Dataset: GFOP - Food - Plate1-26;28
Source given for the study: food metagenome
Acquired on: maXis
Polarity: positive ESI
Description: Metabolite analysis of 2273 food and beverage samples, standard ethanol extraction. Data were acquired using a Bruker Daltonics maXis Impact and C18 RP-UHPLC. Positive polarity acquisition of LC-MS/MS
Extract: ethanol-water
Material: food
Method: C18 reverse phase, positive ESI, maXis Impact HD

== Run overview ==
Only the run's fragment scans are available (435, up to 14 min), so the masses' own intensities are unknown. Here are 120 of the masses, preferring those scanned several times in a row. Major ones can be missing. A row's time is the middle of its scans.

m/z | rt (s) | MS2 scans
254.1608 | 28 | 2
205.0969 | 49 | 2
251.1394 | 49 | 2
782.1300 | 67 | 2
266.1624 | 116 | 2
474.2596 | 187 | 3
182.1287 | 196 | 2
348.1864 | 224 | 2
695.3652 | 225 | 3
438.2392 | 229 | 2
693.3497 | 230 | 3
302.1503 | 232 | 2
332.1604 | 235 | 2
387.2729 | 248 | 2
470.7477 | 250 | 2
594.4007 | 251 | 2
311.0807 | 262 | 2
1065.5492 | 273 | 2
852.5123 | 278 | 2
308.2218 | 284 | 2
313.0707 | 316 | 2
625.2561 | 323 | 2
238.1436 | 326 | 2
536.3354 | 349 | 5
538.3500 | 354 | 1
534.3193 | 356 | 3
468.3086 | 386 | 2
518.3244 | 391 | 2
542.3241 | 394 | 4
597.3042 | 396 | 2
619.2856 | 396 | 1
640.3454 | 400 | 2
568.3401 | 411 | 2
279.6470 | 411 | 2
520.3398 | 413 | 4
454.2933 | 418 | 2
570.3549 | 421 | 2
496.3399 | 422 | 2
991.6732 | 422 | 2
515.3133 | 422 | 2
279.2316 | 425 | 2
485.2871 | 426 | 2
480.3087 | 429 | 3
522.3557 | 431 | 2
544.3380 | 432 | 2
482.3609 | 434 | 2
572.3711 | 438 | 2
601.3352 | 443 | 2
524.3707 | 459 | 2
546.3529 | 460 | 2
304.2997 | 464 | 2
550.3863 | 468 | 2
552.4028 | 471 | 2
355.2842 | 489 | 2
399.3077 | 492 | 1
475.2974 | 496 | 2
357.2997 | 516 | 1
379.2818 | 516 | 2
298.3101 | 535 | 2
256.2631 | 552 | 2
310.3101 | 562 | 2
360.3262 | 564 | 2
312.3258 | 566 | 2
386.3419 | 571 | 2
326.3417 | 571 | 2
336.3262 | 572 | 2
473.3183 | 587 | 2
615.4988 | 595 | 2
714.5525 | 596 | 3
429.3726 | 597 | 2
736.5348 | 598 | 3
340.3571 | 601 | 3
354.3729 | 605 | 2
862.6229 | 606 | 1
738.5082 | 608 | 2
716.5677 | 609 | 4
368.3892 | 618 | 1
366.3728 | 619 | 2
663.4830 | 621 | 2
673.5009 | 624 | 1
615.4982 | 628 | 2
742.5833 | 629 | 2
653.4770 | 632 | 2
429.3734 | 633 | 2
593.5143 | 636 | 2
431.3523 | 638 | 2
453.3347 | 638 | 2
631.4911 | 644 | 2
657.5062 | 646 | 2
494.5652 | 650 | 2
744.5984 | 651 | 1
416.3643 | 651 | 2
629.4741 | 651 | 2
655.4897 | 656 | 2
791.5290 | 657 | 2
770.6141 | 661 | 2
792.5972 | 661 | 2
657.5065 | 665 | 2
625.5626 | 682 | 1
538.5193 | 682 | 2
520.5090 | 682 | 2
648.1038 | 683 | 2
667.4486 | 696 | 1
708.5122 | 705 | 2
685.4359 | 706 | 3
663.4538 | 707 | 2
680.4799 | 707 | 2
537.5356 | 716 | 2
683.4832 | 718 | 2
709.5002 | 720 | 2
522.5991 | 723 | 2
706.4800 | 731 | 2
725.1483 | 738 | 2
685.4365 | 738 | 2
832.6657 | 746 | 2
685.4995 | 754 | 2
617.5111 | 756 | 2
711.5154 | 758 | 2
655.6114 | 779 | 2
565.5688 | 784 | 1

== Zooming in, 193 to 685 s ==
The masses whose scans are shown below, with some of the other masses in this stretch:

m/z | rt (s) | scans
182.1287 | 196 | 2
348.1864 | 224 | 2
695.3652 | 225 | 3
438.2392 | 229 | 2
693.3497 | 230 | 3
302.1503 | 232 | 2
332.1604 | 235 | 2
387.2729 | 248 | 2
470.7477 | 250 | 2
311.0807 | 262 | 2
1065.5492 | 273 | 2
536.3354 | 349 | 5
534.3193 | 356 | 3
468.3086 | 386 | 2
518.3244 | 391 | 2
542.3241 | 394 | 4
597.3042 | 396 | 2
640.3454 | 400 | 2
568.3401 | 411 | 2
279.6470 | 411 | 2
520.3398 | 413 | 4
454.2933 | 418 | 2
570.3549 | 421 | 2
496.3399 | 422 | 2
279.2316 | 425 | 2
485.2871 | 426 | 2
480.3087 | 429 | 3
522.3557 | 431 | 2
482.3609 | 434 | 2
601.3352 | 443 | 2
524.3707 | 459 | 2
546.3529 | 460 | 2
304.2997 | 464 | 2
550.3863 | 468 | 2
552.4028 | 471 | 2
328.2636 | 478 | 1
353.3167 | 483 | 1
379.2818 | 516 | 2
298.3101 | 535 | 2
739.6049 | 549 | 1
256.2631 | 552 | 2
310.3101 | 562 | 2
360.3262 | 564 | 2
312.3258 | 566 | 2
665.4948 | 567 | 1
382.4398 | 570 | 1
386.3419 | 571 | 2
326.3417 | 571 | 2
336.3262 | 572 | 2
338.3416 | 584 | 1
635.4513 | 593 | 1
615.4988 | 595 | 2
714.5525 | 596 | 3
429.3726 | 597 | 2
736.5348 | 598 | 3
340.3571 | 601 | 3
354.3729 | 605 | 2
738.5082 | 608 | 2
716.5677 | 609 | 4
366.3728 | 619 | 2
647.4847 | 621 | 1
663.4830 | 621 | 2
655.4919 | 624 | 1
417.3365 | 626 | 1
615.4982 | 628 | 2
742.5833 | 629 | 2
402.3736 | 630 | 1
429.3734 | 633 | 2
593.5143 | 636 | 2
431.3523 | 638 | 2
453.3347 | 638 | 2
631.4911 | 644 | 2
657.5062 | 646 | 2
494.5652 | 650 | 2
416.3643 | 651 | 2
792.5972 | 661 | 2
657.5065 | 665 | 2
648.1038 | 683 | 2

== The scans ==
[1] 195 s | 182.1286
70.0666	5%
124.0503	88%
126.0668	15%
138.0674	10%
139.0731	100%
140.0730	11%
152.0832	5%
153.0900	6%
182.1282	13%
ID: Composition C9H16N3O+; not identified further. This scan alone may not settle the call.

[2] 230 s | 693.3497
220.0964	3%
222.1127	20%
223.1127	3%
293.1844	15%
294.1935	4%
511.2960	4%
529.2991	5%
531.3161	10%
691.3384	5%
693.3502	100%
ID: [M+H]+ of C37H48N4O9, probably O=C(C=Cc1ccc(O)c(O)c1)NCCCN(CCCCNCCCNC(=O)CCc1ccc(O)c(O)c1)C(=O)CCc1ccc(O)c(O)c1. Likely class: Phenols.
Annotated peaks: 693.3502 precursor | 529.2991 C25H43N3O9+• | 511.2960 C33H39N2O3+ | 294.1935 C16H26N2O3+• | 223.1127 C16H15O+ | 222.1127 C12H16NO3+ | 220.0964 C12H14NO3+
Ranked candidates for C37H48N4O9 [M+H]+: O=C(C=Cc1ccc(O)c(O)c1)NCCCN(CCCCNCCCNC(=O)CCc1ccc(O)c(O)c1)C(=O)CCc1ccc(O)c(O)c1, p=72% | other, p=28%

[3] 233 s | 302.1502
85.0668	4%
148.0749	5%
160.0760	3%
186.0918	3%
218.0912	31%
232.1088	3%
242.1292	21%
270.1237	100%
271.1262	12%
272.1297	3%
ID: Best ion formula, uncertain: C16H20N3O3+. This ion alone may not settle the call.
Annotated peaks: 270.1237 C15H16N3O2+ loss of CH4O | 242.1292 C14H16N3O+ loss of C2H4O2 | 148.0749 C9H10NO+

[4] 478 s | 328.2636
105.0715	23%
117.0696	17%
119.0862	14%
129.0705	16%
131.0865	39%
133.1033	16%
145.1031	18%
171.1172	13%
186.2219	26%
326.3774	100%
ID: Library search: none. Formula: undetermined. Low-mass fragments fit 171.1172 C13H15+, 129.0705 C10H9+, 119.0862 C9H11+, 117.0696 C9H9+.

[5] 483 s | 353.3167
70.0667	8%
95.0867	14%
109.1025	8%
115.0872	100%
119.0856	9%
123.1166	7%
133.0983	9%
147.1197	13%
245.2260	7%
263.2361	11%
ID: Ion C21H41N2O2+, likely [M+H]+ of C21H40N2O2; structure open.
Annotated peaks: 263.2361 C18H31O+ loss of C3H10N2O | 245.2260 C18H29+ | 123.1166 C9H15+ | 119.0856 C9H11+ | 115.0872 C5H11N2O+
Ranked candidates for C21H40N2O2 [M+H]+: CCCCCCCCCCCCCCCC(=O)NC1CCCNC1=O (in silico), p=19% | other, p=81%

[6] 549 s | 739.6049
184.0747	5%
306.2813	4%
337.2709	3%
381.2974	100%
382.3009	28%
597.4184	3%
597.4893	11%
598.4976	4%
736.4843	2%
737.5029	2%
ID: Best ion formula, uncertain: C42H84NaO8+. This scan alone may not settle the call.
Annotated peaks: 381.2974 C21H42NaO4+

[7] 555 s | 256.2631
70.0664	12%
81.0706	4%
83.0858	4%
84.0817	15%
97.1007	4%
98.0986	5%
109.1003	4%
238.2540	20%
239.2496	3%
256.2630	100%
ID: Ion C16H34NO+, likely [M+H]+ of C16H33NO; structure open. This scan alone may not settle the call.
Annotated peaks: 256.2630 precursor | 238.2540 C16H32N+ loss of H2O | 109.1003 C8H13+ | 97.1007 C7H13+ | 84.0817 C5H10N+ | 83.0858 C6H11+ | 81.0706 C6H9+

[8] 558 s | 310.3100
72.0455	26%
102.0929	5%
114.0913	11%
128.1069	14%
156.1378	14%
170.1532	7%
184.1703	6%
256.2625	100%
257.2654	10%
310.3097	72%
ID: Best ion formula, uncertain: C20H40NO+.

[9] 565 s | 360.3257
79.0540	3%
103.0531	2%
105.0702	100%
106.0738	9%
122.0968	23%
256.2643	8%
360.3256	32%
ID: [M+H]+ of C24H41NO; probably C16 0 N-Acyl 2-phenylethylamine, CCCCCCCCCCCCCCCC(=O)NCCc1ccccc1 or a near isomer.
Annotated peaks: 360.3256 precursor | 256.2643 C16H34NO+ | 122.0968 C8H12N+ | 105.0702 C8H9+

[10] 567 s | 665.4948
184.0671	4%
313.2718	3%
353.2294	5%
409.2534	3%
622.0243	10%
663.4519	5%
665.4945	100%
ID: Best ion formula, uncertain: C37H70NaO8+. This scan alone may not settle the call.

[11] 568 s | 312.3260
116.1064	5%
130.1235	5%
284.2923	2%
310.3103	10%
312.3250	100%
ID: Ion C20H42NO+, likely [M+H]+ of C20H41NO; structure open.

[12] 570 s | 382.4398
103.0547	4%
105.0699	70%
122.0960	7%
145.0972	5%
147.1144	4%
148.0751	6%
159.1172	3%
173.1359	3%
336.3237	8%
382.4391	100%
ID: Best ion formula, uncertain: C26H56N+. This scan alone may not settle the call.

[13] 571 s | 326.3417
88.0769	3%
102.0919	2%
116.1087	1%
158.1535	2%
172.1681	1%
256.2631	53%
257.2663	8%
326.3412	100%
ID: Tentatively amylamine-C16:0, CCCCCCCCCCCCCCCC(=O)NCCCCC or a related isomer (C21H43NO, [M+H]+). This scan alone may not settle the call.
Annotated peaks: 326.3412 precursor | 256.2631 C16H34NO+ loss of C5H10
Ranked candidates for C21H43NO [M+H]+: amylamine-C16:0, CCCCCCCCCCCCCCCC(=O)NCCCCC, p=6% | CCCCCCCCCCCCCCCC(=O)NCC(C)CC (in silico), p=4% | N-(3-methylbutyl)hexadecanamide, CCCCCCCCCCCCCCCC(=O)NCCC(C)C, p=3% | other, p=87%

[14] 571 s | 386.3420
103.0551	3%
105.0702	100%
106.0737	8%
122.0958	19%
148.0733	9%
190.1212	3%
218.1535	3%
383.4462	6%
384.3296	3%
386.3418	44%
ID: Ion C26H44NO+, likely [M+H]+ of C26H43NO; structure open. This scan alone may not settle the call.
Annotated peaks: 386.3418 precursor | 122.0958 C8H12N+ | 105.0702 C8H9+

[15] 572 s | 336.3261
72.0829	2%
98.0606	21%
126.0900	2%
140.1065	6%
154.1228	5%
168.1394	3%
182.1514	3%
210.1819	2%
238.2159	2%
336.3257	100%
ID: A weak lead: FA 18:1 amide of pyrrolidine, C22H41NO, [M+H]+.
Annotated peaks: 336.3257 precursor | 238.2159 C15H28NO+ loss of C7H14 | 168.1394 C10H18NO+ | 154.1228 C9H16NO+ | 140.1065 C8H14NO+ | 98.0606 C5H8NO+

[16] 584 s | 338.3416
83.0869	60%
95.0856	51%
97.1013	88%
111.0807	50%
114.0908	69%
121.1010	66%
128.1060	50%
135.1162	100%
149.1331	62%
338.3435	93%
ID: A weak lead: FA 22:1 amide, C22H43NO, [M+H]+.
Annotated peaks: 338.3435 precursor | 149.1331 C11H17+ | 135.1162 C10H15+ | 121.1010 C9H13+ | 114.0908 C6H12NO+ | 111.0807 C7H11O+ | 97.1013 C7H13+ | 95.0856 C7H11+

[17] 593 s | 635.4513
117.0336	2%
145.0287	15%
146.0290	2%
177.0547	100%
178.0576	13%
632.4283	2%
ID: Tentatively COc1cc(C=CC(=O)OCCCCCCCCCCCCCCCCCCCCCCCC(=O)OCC(O)CO)ccc1O or a related isomer (C37H62O8, [M+H]+).
Annotated peaks: 177.0547 C10H9O3+ | 145.0287 C9H5O2+
Ranked candidates for C37H62O8 [M+H]+: COc1cc(C=CC(=O)OCCCCCCCCCCCCCCCCCCCCCCCC(=O)OCC(O)CO)ccc1O, p=24% | COc1cc(C=CC(=O)OCC(O)COC(=O)CCCCCCCCCCCCCCCCCCCCCCCO)ccc1O (in silico), p=3% | other, p=73%

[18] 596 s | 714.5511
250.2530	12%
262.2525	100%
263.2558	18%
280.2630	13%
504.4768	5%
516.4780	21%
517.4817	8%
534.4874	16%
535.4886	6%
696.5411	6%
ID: A weak lead: HexCer 34:2;O3, C40H75NO9, [M+H]+.
Annotated peaks: 696.5411 C40H74NO8+ loss of H2O | 534.4874 C34H64NO3+ | 516.4780 C34H62NO2+ | 504.4768 C33H62NO2+ | 280.2630 C18H34NO+ | 262.2525 C18H32N+ | 250.2530 C17H32N+

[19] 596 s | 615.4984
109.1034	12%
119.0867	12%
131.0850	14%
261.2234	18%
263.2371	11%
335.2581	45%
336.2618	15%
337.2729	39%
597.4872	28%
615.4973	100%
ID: Ion C39H67O5+, likely [M+H]+ of C39H66O5; structure open. Likely class: Glycerolipids. This scan alone may not settle the call.
Annotated peaks: 615.4973 precursor | 597.4872 C39H65O4+ loss of H2O | 337.2729 C21H37O3+ | 335.2581 C21H35O3+ | 263.2371 C18H31O+ | 131.0850 C10H11+

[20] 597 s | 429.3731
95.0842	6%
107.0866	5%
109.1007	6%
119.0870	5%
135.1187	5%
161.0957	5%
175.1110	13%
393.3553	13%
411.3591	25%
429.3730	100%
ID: Composition C29H49O2+; not identified further.

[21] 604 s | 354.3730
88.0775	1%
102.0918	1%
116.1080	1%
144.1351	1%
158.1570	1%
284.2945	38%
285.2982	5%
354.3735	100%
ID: Ion C23H48NO+, likely [M+H]+ of C23H47NO; structure open.
Annotated peaks: 354.3735 precursor | 284.2945 C18H38NO+ loss of C5H10

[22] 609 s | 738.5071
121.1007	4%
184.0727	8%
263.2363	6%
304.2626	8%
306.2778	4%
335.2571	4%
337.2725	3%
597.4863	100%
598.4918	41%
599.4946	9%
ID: Composition C41H73NO8P+; not identified further.

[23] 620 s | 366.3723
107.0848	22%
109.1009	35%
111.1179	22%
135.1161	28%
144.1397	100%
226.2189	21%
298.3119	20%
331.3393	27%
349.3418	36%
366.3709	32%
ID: Best ion formula, uncertain: C24H48NO+.

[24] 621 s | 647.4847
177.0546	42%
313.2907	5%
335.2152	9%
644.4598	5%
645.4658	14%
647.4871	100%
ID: Best ion formula, uncertain: C37H68NaO7+. This scan alone may not settle the call.
Annotated peaks: 647.4871 precursor | 177.0546 C10H9O3+

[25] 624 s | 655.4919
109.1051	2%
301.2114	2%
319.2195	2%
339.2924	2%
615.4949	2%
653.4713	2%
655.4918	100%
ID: Best ion formula, uncertain: C39H68NaO6+. This scan alone may not settle the call.

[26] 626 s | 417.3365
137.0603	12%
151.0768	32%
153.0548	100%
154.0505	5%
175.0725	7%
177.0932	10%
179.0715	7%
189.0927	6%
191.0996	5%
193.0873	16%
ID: Ion C27H45O3+, likely [M+H]+ of C27H44O3; structure open. Likely class: Cinnamic acids and derivatives. This scan alone may not settle the call.
Annotated peaks: 153.0548 C8H9O3+ | 137.0603 C8H9O2+
Ranked candidates for C27H44O3 [M+H]+: Octadecyl cis-p-coumarate, CCCCCCCCCCCCCCCCCCOC(=O)C=Cc1ccc(O)cc1, p=32% | 3-(4-octadecoxyphenyl)prop-2-enoic acid, CCCCCCCCCCCCCCCCCCOc1ccc(C=CC(=O)O)cc1, p=5% | other, p=63%

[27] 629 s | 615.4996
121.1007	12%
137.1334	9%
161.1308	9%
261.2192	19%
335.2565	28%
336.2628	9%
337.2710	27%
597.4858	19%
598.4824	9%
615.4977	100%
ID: Composition C39H67O5+; not identified further. This scan alone may not settle the call.

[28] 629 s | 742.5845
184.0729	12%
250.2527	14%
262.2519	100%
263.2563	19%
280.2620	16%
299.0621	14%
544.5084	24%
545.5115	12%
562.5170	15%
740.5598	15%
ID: Composition C42H80NO9+; not identified further. This scan alone may not settle the call.

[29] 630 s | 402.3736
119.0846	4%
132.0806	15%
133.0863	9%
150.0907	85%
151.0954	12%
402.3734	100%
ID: Ion C27H48NO+, likely [M+H]+ of C27H47NO; structure open.
Annotated peaks: 402.3734 precursor | 150.0907 C9H12NO+ | 132.0806 C9H10N+
Ranked candidates for C27H47NO [M+H]+: N-octadecyl-3-phenylpropanamide, CCCCCCCCCCCCCCCCCCNC(=O)CCc1ccccc1, p=18% | CCCCCCCCCCCCCCCCCCNC(=O)c1ccc(CC)cc1 (in silico), p=11% | other, p=71%

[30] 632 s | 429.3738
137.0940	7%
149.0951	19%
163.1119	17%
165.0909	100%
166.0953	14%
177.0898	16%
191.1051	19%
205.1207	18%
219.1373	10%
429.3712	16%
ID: Best ion formula, uncertain: C29H49O2+.
Annotated peaks: 429.3712 precursor | 219.1373 C14H19O2+ | 165.0909 C10H13O2+ | 163.1119 C11H15O+

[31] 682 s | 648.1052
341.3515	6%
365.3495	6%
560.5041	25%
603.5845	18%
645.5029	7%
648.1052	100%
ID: Reads as inorganic or metal-containing ion.

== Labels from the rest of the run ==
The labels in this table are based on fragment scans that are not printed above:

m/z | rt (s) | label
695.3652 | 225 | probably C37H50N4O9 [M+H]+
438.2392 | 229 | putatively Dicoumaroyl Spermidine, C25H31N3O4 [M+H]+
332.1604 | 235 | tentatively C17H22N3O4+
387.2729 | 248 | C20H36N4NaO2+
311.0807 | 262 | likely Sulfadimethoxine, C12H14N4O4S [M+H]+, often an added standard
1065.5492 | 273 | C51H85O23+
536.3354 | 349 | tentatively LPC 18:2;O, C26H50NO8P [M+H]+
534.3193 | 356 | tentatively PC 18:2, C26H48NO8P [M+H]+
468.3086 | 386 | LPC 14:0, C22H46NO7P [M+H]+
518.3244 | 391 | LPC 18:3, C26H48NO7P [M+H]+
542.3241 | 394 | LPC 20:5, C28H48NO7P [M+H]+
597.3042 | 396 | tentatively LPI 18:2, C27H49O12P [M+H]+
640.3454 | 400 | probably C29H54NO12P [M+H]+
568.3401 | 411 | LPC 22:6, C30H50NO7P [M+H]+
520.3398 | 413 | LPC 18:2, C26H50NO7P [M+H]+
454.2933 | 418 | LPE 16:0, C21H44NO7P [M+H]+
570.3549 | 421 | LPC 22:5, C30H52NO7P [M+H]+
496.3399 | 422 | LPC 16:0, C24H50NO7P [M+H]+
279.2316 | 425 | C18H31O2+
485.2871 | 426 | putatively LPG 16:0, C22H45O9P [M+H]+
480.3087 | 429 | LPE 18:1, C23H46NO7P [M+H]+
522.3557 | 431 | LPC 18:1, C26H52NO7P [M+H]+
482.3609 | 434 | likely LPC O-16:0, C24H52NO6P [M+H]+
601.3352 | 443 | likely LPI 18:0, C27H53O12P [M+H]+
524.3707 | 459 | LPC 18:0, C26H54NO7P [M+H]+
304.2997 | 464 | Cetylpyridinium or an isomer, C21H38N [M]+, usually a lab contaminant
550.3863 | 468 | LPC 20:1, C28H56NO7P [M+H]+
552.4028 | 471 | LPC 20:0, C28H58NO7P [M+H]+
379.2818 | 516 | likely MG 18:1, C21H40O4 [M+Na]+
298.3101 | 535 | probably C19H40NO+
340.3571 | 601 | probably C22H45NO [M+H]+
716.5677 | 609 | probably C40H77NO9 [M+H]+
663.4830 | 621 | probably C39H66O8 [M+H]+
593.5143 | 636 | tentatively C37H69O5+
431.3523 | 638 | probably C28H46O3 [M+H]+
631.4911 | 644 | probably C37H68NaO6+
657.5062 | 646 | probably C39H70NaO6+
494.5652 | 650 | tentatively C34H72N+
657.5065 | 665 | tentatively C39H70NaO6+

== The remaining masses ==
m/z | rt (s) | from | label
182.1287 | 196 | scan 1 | probably C9H16N3O+
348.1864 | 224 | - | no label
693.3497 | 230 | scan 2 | likely O=C(C=Cc1ccc(O)c(O)c1)NCCCN(CCCCNCCCNC(=O)CCc1ccc(O)c(O)c1)C(=O)CCc1ccc(O)c(O)c1, C37H48N4O9 [M+H]+
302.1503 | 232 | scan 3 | tentatively C16H20N3O3+
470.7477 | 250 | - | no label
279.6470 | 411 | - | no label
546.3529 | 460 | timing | probably [M+Na]+ of the molecule that gives 524.3707 (LPC 18:0)
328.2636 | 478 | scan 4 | no label
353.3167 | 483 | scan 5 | probably C21H40N2O2 [M+H]+
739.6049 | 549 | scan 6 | tentatively C42H84NaO8+
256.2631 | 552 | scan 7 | probably C16H33NO [M+H]+
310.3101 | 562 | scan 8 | tentatively C20H40NO+
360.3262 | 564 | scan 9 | likely C16 0 N-Acyl 2-phenylethylamine or an isomer, C24H41NO [M+H]+
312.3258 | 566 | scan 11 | probably C20H41NO [M+H]+
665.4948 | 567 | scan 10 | tentatively C37H70NaO8+
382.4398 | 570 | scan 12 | tentatively C26H56N+
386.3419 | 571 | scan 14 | probably C26H43NO [M+H]+
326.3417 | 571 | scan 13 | tentatively amylamine-C16:0 or an isomer, C21H43NO [M+H]+, usually a lab contaminant
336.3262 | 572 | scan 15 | tentatively FA 18:1 amide of pyrrolidine, C22H41NO [M+H]+, usually a lab contaminant
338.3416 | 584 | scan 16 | tentatively FA 22:1 amide, C22H43NO [M+H]+, usually a lab contaminant
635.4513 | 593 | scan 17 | tentatively COc1cc(C=CC(=O)OCCCCCCCCCCCCCCCCCCCCCCCC(=O)OCC(O)CO)ccc1O or an isomer, C37H62O8 [M+H]+
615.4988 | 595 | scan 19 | probably C39H66O5 [M+H]+
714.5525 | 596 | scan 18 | tentatively HexCer 34:2;O3, C40H75NO9 [M+H]+
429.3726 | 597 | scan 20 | probably C29H49O2+
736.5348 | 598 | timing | probably [M+Na]+ of the molecule that gives 714.5525 (tentatively HexCer 34:2;O3)
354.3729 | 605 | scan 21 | probably C23H47NO [M+H]+
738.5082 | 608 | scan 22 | probably C41H73NO8P+
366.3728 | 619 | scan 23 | tentatively C24H48NO+
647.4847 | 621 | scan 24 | tentatively C37H68NaO7+
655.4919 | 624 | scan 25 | tentatively C39H68NaO6+
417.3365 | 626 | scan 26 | probably C27H44O3 [M+H]+
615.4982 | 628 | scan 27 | probably C39H67O5+
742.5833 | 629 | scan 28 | probably C42H80NO9+
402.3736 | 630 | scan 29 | probably C27H47NO [M+H]+
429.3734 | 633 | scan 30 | tentatively C29H49O2+
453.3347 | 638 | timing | probably [M+Na]+ of the molecule that gives 431.3523 (C28H46O3)
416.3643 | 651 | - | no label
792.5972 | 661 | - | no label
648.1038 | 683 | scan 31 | probably an inorganic or metal-containing ion

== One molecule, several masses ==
- At 459 s, 2 masses probably come from one molecule, LPC 18:0 (C26H54NO7P): 524.3707 [M+H]+ and 546.3529 [M+Na]+.
- At 596 s, 2 masses probably come from one molecule, tentatively HexCer 34:2;O3 (C40H75NO9): 714.5525 [M+H]+ and 736.5348 [M+Na]+.
- At 638 s, 2 masses probably come from one molecule, C28H46O3: 431.3523 [M+H]+ and 453.3347 [M+Na]+.